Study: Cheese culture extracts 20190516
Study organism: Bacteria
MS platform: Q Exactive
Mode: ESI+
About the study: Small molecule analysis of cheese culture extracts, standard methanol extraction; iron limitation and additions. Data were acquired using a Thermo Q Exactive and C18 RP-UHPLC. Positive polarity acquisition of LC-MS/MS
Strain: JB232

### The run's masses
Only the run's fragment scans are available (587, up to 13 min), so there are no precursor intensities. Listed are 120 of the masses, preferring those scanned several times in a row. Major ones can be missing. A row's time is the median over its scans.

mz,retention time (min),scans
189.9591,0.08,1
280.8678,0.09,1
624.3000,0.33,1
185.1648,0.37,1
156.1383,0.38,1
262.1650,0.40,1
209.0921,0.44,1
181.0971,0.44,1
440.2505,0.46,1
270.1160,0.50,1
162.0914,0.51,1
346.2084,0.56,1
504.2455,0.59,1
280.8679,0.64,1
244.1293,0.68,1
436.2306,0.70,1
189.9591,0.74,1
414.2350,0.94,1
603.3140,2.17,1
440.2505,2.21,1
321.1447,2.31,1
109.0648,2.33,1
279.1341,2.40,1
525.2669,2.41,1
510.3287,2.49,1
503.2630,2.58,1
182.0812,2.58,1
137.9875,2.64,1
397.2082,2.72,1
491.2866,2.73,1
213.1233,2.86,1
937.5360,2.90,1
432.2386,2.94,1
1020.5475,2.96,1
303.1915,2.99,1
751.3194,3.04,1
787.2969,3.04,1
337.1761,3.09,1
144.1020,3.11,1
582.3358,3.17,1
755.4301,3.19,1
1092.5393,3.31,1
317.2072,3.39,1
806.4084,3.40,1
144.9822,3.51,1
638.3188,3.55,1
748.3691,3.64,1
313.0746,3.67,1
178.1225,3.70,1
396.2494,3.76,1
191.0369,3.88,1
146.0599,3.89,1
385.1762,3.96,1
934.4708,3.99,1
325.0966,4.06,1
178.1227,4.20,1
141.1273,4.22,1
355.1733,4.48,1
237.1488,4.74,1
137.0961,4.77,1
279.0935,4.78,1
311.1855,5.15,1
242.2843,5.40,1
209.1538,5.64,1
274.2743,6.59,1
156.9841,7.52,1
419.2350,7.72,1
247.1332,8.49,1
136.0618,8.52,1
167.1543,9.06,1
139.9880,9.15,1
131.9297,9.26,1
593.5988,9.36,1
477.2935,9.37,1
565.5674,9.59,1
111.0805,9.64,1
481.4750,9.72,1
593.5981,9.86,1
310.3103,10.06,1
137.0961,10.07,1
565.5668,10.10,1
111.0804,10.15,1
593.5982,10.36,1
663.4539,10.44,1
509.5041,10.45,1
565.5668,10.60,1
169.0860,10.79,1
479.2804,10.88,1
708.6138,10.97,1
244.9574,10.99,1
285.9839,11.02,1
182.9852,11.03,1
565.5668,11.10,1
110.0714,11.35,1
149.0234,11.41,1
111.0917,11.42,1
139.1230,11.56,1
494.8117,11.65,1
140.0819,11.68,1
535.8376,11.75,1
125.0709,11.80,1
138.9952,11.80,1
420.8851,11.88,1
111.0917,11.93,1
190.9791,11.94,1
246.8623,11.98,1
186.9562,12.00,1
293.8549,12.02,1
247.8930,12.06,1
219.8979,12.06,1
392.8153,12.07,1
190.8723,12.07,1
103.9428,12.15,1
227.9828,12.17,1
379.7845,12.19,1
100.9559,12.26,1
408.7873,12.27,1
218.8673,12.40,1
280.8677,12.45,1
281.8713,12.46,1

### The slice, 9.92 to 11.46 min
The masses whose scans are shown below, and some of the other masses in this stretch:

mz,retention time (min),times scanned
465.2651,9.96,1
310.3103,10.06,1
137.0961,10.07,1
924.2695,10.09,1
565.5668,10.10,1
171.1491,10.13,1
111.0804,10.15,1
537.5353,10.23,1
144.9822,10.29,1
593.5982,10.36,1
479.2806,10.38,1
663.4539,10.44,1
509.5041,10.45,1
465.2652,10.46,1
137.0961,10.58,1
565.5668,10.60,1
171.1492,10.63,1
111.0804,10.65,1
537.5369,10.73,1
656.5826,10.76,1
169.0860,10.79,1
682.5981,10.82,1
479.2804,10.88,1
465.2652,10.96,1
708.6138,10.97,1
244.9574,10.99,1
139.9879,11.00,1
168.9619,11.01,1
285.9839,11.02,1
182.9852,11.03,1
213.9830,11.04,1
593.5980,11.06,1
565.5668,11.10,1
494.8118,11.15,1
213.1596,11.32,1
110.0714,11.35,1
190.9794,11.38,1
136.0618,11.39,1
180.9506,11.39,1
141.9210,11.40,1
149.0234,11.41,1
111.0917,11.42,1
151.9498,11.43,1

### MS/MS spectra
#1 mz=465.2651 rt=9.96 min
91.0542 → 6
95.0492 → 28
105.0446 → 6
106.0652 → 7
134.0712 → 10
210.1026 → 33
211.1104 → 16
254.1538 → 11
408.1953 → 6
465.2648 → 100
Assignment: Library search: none. Formula candidates: C30H33N4O+, score 0.62. The first would be C30H32N4O as [M+H]+. Under C30H33N4O+: fragment formulas: 254.1538 C17H20NO+, 210.1026 C13H12N3+, 134.0712 C7H8N3+, 106.0652 C7H8N+, 105.0446 C6H5N2+, 95.0492 C6H7O+, 91.0542 C7H7+.

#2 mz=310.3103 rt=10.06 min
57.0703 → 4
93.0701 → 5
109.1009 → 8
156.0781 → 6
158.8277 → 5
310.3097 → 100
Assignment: Composition C20H40NO+; not identified further. Possibly formed in the source.
Assigned peaks: m/z 57.0703 C4H9+; m/z 93.0701 C7H9+; m/z 109.1009 C8H13+; m/z 310.3097 C20H40NO+ precursor

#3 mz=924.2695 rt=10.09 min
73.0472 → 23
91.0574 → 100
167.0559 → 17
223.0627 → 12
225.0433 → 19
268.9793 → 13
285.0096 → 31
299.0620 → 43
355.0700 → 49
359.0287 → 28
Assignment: Reads as siloxane background ion.

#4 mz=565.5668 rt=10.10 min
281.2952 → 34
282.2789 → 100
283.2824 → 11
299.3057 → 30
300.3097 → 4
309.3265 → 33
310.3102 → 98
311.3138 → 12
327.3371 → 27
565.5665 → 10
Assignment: Likely N-[2-(hexadecanoylamino)ethyl]octadecanamide, CCCCCCCCCCCCCCCCCC(=O)NCCNC(=O)CCCCCCCCCCCCCCC or a close isomer (C36H72N2O2, [M+H]+).
Assigned peaks: m/z 281.2952 C18H37N2+; m/z 282.2789 C18H36NO+; m/z 299.3057 C18H39N2O+; m/z 309.3265 C20H41N2+; m/z 310.3102 C20H40NO+; m/z 327.3371 C20H43N2O+; m/z 565.5665 C36H73N2O2+ precursor

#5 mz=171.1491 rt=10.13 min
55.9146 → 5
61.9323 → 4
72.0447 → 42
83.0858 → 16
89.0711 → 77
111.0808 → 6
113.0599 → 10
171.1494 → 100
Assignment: Ion C9H19N2O+, likely [M+H]+ of C9H18N2O; structure open.
Structure candidates for C9H18N2O [M+H]+, most likely first: 3-Cyclohexyl-1,1-dimethylurea, CN(C)C(=O)NC1CCCCC1 14%; none of these 86%
Assigned peaks: m/z 72.0447 C3H6NO+ loss of C6H13N; m/z 83.0858 C6H11+ loss of C3H8N2O; m/z 89.0711 C3H9N2O+ loss of C6H10; m/z 111.0808 C7H11O+ loss of C2H8N2; m/z 171.1494 C9H19N2O+ precursor

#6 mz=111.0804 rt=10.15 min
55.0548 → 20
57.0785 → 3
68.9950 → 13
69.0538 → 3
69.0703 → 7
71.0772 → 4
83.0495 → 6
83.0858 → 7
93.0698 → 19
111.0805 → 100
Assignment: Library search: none. Formula: undetermined. Mass differences fit H2O to 93.0698, CO to 83.0858, C2H4 to 83.0495, C2H2O to 69.0703. By mass alone: 93.0698 C7H9+, 83.0858 C6H11+, 83.0495 C5H7O+, 69.0703 C5H9+.

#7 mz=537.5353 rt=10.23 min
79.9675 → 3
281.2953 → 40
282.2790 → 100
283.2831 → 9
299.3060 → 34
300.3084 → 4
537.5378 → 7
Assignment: [M+H]+ of C34H68N2O2; a weak lead is N-[2-(hexadecanoylamino)ethyl]hexadecanamide, CCCCCCCCCCCCCCCC(=O)NCCNC(=O)CCCCCCCCCCCCCCC or something close to it. Likely class: Fatty Acyls.
Assigned peaks: m/z 281.2953 C18H37N2+; m/z 282.2790 C18H36NO+; m/z 299.3060 C18H39N2O+; m/z 537.5378 C34H69N2O2+ precursor

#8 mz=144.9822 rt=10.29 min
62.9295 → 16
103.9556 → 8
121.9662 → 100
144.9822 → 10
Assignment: Reads as inorganic or metal-containing ion.

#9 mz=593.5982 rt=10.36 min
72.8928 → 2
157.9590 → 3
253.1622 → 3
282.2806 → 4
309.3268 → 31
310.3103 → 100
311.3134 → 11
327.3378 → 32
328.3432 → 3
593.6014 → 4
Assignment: Likely CCCCCCCCCCCCCCCCCC(=O)NCCNC(=O)CCCCCCCCCCCCCCCCC or a close isomer (C38H76N2O2, [M+H]+).
Assigned peaks: m/z 309.3268 C20H41N2+; m/z 310.3103 C20H40NO+; m/z 327.3378 C20H43N2O+; m/z 593.6014 C38H77N2O2+ precursor

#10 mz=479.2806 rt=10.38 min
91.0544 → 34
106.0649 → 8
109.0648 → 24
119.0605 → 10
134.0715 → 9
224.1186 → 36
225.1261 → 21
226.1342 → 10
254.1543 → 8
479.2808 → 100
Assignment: Ion C31H35N4O+, likely [M+H]+ of C31H34N4O; structure open.
Assigned peaks: m/z 91.0544 C7H7+; m/z 106.0649 C7H8N+; m/z 109.0648 C7H9O+; m/z 119.0605 C7H7N2+; m/z 134.0715 C7H8N3+; m/z 224.1186 C14H14N3+; m/z 225.1261 C14H15N3+•; m/z 226.1342 C14H16N3+; m/z 254.1543 C17H20NO+; m/z 479.2808 C31H35N4O+ precursor

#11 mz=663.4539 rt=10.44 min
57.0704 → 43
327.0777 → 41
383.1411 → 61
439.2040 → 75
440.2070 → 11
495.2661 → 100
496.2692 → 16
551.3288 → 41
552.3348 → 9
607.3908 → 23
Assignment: Likely Tris(2,4-di-tert-butylphenyl)phosphate, CC(C)(C)c1ccc(OP(=O)(Oc2ccc(C(C)(C)C)cc2C(C)(C)C)Oc2ccc(C(C)(C)C)cc2C(C)(C)C)c(C(C)(C)C)c1 (C42H63O4P, [M+H]+).
Structure candidates for C42H63O4P [M+H]+, most likely first: Tris(2,4-di-tert-butylphenyl)phosphate, CC(C)(C)c1ccc(OP(=O)(Oc2ccc(C(C)(C)C)cc2C(C)(C)C)Oc2ccc(C(C)(C)C)cc2C(C)(C)C)c(C(C)(C)C)c1 84%; none of these 16%
Assigned peaks: m/z 57.0704 C4H9+ (*C(C)(C)C); m/z 327.0777 C18H16O4P+; m/z 383.1411 C22H24O4P+; m/z 439.2040 C26H32O4P+; m/z 495.2661 C30H40O4P+ loss of C12H24; m/z 551.3288 C34H48O4P+ loss of C8H16; m/z 607.3908 C38H56O4P+ loss of C4H8

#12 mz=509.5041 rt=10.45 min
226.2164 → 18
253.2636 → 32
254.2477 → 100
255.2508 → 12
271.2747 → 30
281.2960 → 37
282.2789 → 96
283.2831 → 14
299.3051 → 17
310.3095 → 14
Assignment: [M+H]+ of C32H64N2O2; a weak lead is N-[2-(tetradecanoylamino)ethyl]hexadecanamide, CCCCCCCCCCCCCCCC(=O)NCCNC(=O)CCCCCCCCCCCCC or something close to it. Likely class: Fatty Acyls.
Assigned peaks: m/z 226.2164 C14H28NO+; m/z 253.2636 C16H33N2+; m/z 254.2477 C16H32NO+; m/z 271.2747 C16H35N2O+; m/z 281.2960 C18H37N2+; m/z 282.2789 C18H36NO+; m/z 299.3051 C18H39N2O+

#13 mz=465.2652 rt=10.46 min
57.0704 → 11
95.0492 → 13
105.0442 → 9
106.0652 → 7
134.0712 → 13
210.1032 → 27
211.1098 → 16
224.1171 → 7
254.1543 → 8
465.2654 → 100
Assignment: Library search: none. Formula: undetermined. By mass alone: 134.0712 C7H8N3+, 106.0652 C7H8N+, 95.0492 C6H7O+.

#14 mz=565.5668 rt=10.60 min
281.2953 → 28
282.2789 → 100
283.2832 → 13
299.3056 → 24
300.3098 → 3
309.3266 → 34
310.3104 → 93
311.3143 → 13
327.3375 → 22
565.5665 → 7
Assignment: Likely N-[2-(hexadecanoylamino)ethyl]octadecanamide, CCCCCCCCCCCCCCCCCC(=O)NCCNC(=O)CCCCCCCCCCCCCCC or a close isomer (C36H72N2O2, [M+H]+).
Assigned peaks: m/z 281.2953 C18H37N2+; m/z 282.2789 C18H36NO+; m/z 299.3056 C18H39N2O+; m/z 309.3266 C20H41N2+; m/z 310.3104 C20H40NO+; m/z 327.3375 C20H43N2O+; m/z 565.5665 C36H73N2O2+ precursor

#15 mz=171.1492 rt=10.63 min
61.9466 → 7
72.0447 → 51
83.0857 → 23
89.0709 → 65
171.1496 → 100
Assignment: Ion C9H19N2O+, likely [M+H]+ of C9H18N2O; structure open.
Structure candidates for C9H18N2O [M+H]+, most likely first: 3-Cyclohexyl-1,1-dimethylurea, CN(C)C(=O)NC1CCCCC1 14%; none of these 86%
Assigned peaks: m/z 72.0447 C3H6NO+ loss of C6H13N; m/z 83.0857 C6H11+ loss of C3H8N2O; m/z 89.0709 C3H9N2O+ loss of C6H10; m/z 171.1496 C9H19N2O+ precursor

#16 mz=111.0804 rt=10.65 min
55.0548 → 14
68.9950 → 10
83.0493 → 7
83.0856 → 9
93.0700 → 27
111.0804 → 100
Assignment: Ion C7H11O+, likely [M+H]+ of C7H10O; structure open.
Structure candidates for C7H10O [M+H]+, most likely first: 2-methylcyclohex-2-en-1-one, CC1=CCCCC1=O 8%; 2-ethylcyclopent-2-en-1-one, CCC1=CCCC1=O 4%; none of these 88%
Assigned peaks: m/z 55.0548 C4H7+ loss of C3H4O; m/z 83.0493 C5H7O+ loss of C2H4; m/z 83.0856 C6H11+ loss of CO; m/z 93.0700 C7H9+ loss of H2O; m/z 111.0804 C7H11O+ precursor

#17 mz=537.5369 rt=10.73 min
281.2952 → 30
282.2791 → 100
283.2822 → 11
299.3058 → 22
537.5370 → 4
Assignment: [M+H]+ of C34H68N2O2; a weak lead is N-[2-(hexadecanoylamino)ethyl]hexadecanamide, CCCCCCCCCCCCCCCC(=O)NCCNC(=O)CCCCCCCCCCCCCCC or something close to it. Likely class: Fatty Acyls.
Assigned peaks: m/z 281.2952 C18H37N2+; m/z 282.2791 C18H36NO+; m/z 299.3058 C18H39N2O+; m/z 537.5370 C34H69N2O2+ precursor

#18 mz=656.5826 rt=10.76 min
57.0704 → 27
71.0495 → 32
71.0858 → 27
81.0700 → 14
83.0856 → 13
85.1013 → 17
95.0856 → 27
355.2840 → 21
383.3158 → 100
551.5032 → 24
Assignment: Ion C39H78NO6+, likely [M+NH4]+ of C39H74O6; structure open. Likely class: Glycerolipids.
Assigned peaks: m/z 57.0704 C4H9+; m/z 71.0495 C4H7O+; m/z 71.0858 C5H11+; m/z 81.0700 C6H9+; m/z 83.0856 C6H11+; m/z 85.1013 C6H13+; m/z 95.0856 C7H11+; m/z 355.2840 C21H39O4+; m/z 383.3158 C23H43O4+; m/z 551.5032 C35H67O4+ loss of C4H11NO2

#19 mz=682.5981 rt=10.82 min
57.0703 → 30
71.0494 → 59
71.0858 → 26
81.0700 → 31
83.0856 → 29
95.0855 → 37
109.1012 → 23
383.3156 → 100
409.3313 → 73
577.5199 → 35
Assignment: Ion C41H80NO6+, likely [M+NH4]+ of C41H76O6; structure open. Likely class: Glycerolipids.
Assigned peaks: m/z 57.0703 C4H9+; m/z 71.0494 C4H7O+; m/z 71.0858 C5H11+; m/z 81.0700 C6H9+; m/z 83.0856 C6H11+; m/z 95.0855 C7H11+; m/z 109.1012 C8H13+; m/z 383.3156 C23H43O4+; m/z 409.3313 C25H45O4+; m/z 577.5199 C37H69O4+ loss of C4H11NO2

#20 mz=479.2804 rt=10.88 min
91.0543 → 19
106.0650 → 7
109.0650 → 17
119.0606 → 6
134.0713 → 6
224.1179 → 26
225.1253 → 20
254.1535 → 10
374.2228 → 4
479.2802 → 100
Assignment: Ion C31H35N4O+, likely [M+H]+ of C31H34N4O; structure open.
Assigned peaks: m/z 91.0543 C7H7+; m/z 106.0650 C7H8N+; m/z 109.0650 C7H9O+; m/z 119.0606 C7H7N2+; m/z 134.0713 C7H8N3+; m/z 224.1179 C14H14N3+; m/z 225.1253 C14H15N3+•; m/z 254.1535 C17H20NO+; m/z 374.2228 C24H28N3O+ loss of C7H7N; m/z 479.2802 C31H35N4O+ precursor

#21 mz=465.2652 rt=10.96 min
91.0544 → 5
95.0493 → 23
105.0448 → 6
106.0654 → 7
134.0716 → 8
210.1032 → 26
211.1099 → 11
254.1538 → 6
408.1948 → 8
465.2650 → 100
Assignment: Composition C30H33N4O+; not identified further. A better scan would help confirm this.
Assigned peaks: m/z 91.0544 C7H7+; m/z 95.0493 C6H7O+; m/z 105.0448 C6H5N2+; m/z 106.0654 C7H8N+; m/z 134.0716 C7H8N3+; m/z 210.1032 C13H12N3+; m/z 211.1099 C13H13N3+•; m/z 254.1538 C17H20NO+; m/z 408.1948 C26H24N4O+•; m/z 465.2650 C30H33N4O+ precursor

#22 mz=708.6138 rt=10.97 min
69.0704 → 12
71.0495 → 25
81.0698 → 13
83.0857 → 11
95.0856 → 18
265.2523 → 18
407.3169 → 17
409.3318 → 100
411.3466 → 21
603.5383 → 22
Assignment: Composition C43H82NO6+; not identified further. Likely class: Glycerolipids.
Assigned peaks: m/z 69.0704 C5H9+; m/z 71.0495 C4H7O+; m/z 81.0698 C6H9+; m/z 83.0857 C6H11+; m/z 95.0856 C7H11+; m/z 265.2523 C18H33O+; m/z 407.3169 C25H43O4+; m/z 409.3318 C25H45O4+; m/z 411.3466 C25H47O4+; m/z 603.5383 C42H69NO+•

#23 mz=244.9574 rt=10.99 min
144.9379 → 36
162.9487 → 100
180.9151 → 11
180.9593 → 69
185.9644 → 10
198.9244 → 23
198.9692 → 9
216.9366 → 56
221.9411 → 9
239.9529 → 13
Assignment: Reads as inorganic or metal-containing ion.

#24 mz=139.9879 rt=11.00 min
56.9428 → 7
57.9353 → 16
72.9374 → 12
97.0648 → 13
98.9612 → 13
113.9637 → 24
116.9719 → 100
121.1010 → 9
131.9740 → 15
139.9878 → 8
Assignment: Reads as inorganic or metal-containing ion.

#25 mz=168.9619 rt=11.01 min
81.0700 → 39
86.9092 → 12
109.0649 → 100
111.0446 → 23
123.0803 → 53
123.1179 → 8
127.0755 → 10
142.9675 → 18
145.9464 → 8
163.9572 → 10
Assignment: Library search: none. Formula: undetermined.

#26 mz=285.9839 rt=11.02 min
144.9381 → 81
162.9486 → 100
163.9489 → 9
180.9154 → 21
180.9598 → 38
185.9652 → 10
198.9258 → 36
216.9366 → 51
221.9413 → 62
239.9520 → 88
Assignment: Reads as inorganic or metal-containing ion.

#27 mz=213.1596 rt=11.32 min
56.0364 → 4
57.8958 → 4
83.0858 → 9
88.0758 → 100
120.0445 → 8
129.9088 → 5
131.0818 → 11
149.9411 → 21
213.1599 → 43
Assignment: [M+H]+ of C11H20N2O2; a weak lead is N-cyclohexylmorpholine-4-carboxamide, O=C(NC1CCCCC1)N1CCOCC1 or something close to it.
Structure candidates for C11H20N2O2 [M+H]+, most likely first: N-cyclohexylmorpholine-4-carboxamide, O=C(NC1CCCCC1)N1CCOCC1 38%; none of these 62%
Assigned peaks: m/z 83.0858 C6H11+ loss of C5H10N2O2; m/z 88.0758 C4H10NO+ loss of C7H11NO; m/z 131.0818 C5H11N2O2+ loss of C6H10; m/z 213.1599 C11H21N2O2+ precursor

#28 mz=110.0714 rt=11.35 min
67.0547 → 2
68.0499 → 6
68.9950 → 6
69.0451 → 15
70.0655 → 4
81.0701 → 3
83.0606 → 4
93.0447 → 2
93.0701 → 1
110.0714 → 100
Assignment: Composition C5H8N3+; not identified further.
Assigned peaks: m/z 68.0499 C4H6N+ loss of CH2N2; m/z 69.0451 C3H5N2+ loss of C2H3N; m/z 70.0655 C4H8N+ loss of CN2; m/z 83.0606 C4H7N2+ loss of HCN; m/z 93.0447 C5H5N2+ loss of NH3; m/z 110.0714 C5H8N3+ precursor

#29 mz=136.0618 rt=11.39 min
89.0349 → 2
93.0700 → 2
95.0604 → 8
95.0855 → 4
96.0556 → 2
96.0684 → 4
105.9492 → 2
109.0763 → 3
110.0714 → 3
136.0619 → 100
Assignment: Best ion formula, uncertain: C5H6N5+.

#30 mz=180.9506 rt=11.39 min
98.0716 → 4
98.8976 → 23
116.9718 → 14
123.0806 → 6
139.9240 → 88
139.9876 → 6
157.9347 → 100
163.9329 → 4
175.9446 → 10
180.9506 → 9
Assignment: Reads as inorganic or metal-containing ion.

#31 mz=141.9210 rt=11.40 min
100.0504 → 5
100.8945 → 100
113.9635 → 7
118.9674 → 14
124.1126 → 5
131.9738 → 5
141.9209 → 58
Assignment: Reads as inorganic or metal-containing ion.

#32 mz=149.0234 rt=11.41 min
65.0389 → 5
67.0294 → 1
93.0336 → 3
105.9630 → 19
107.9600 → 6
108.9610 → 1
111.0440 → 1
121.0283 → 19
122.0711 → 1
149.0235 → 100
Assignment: Composition C8H5O3+; not identified further.
Assigned peaks: m/z 65.0389 C5H5+ loss of C3O3; m/z 93.0336 C6H5O+ loss of C2O2; m/z 121.0283 C7H5O2+ loss of CO; m/z 149.0235 C8H5O3+ precursor

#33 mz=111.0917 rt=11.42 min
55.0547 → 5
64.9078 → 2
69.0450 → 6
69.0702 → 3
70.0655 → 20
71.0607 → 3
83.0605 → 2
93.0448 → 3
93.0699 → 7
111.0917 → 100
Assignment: Composition C6H11N2+; not identified further.
Assigned peaks: m/z 55.0547 C4H7+ loss of C2H4N2; m/z 69.0450 C3H5N2+ loss of C3H6; m/z 69.0702 C5H9+ loss of CH2N2; m/z 70.0655 C4H8N+ loss of C2H3N; m/z 71.0607 C3H7N2+ loss of C3H4; m/z 83.0605 C4H7N2+ loss of C2H4; m/z 111.0917 C6H11N2+ precursor

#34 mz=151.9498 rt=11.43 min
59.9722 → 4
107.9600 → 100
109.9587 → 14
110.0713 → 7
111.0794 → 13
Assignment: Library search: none. Formula: undetermined. Mass differences fit CO2 to 107.9600.

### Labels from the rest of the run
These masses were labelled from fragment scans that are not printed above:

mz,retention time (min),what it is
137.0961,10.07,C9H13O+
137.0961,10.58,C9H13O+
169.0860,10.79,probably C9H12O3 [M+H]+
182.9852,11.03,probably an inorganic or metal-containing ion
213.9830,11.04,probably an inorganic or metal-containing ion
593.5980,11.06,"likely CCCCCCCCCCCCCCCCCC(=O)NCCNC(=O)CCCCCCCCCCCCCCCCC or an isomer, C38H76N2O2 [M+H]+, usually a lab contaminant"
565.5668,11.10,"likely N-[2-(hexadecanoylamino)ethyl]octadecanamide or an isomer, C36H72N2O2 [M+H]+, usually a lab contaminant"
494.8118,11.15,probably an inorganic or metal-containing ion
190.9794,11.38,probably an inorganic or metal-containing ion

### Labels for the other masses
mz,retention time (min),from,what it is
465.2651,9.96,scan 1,unknown
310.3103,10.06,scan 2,probably C20H40NO+
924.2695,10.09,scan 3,probably a siloxane background ion
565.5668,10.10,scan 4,"likely N-[2-(hexadecanoylamino)ethyl]octadecanamide or an isomer, C36H72N2O2 [M+H]+, usually a lab contaminant"
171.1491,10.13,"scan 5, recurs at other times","probably C9H18N2O [M+H]+ (perhaps background, or a peak's tail)"
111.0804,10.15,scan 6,unknown
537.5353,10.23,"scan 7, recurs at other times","tentatively N-[2-(hexadecanoylamino)ethyl]hexadecanamide or an isomer, C34H68N2O2 [M+H]+, usually a lab contaminant (perhaps background, or a peak's tail)"
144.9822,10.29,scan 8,probably an inorganic or metal-containing ion
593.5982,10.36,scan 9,"likely CCCCCCCCCCCCCCCCCC(=O)NCCNC(=O)CCCCCCCCCCCCCCCCC or an isomer, C38H76N2O2 [M+H]+, usually a lab contaminant"
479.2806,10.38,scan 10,probably C31H34N4O [M+H]+
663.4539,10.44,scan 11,"likely Tris(2,4-di-tert-butylphenyl)phosphate, C42H63O4P [M+H]+, usually a lab contaminant"
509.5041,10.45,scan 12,"tentatively N-[2-(tetradecanoylamino)ethyl]hexadecanamide or an isomer, C32H64N2O2 [M+H]+, usually a lab contaminant"
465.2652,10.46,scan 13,unknown
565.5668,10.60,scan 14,"likely N-[2-(hexadecanoylamino)ethyl]octadecanamide or an isomer, C36H72N2O2 [M+H]+, usually a lab contaminant"
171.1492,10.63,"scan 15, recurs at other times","probably C9H18N2O [M+H]+ (perhaps background, or a peak's tail)"
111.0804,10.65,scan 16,probably C7H10O [M+H]+
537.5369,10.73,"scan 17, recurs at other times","tentatively N-[2-(hexadecanoylamino)ethyl]hexadecanamide or an isomer, C34H68N2O2 [M+H]+, usually a lab contaminant (perhaps background, or a peak's tail)"
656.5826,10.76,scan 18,probably C39H74O6 [M+NH4]+
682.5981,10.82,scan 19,probably C41H76O6 [M+NH4]+
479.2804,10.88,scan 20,probably C31H34N4O [M+H]+
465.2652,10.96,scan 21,probably C30H33N4O+
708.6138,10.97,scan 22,C43H82NO6+
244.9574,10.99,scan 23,probably an inorganic or metal-containing ion
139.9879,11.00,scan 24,probably an inorganic or metal-containing ion
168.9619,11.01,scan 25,unknown
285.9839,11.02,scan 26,probably an inorganic or metal-containing ion
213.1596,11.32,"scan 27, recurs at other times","tentatively N-cyclohexylmorpholine-4-carboxamide or an isomer, C11H20N2O2 [M+H]+, usually a lab contaminant (perhaps background, or a peak's tail)"
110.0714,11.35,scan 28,C5H8N3+
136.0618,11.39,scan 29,tentatively C5H6N5+
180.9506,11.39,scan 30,probably an inorganic or metal-containing ion
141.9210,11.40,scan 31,probably an inorganic or metal-containing ion
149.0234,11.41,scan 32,C8H5O3+
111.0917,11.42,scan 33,C6H11N2+
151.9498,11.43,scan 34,unknown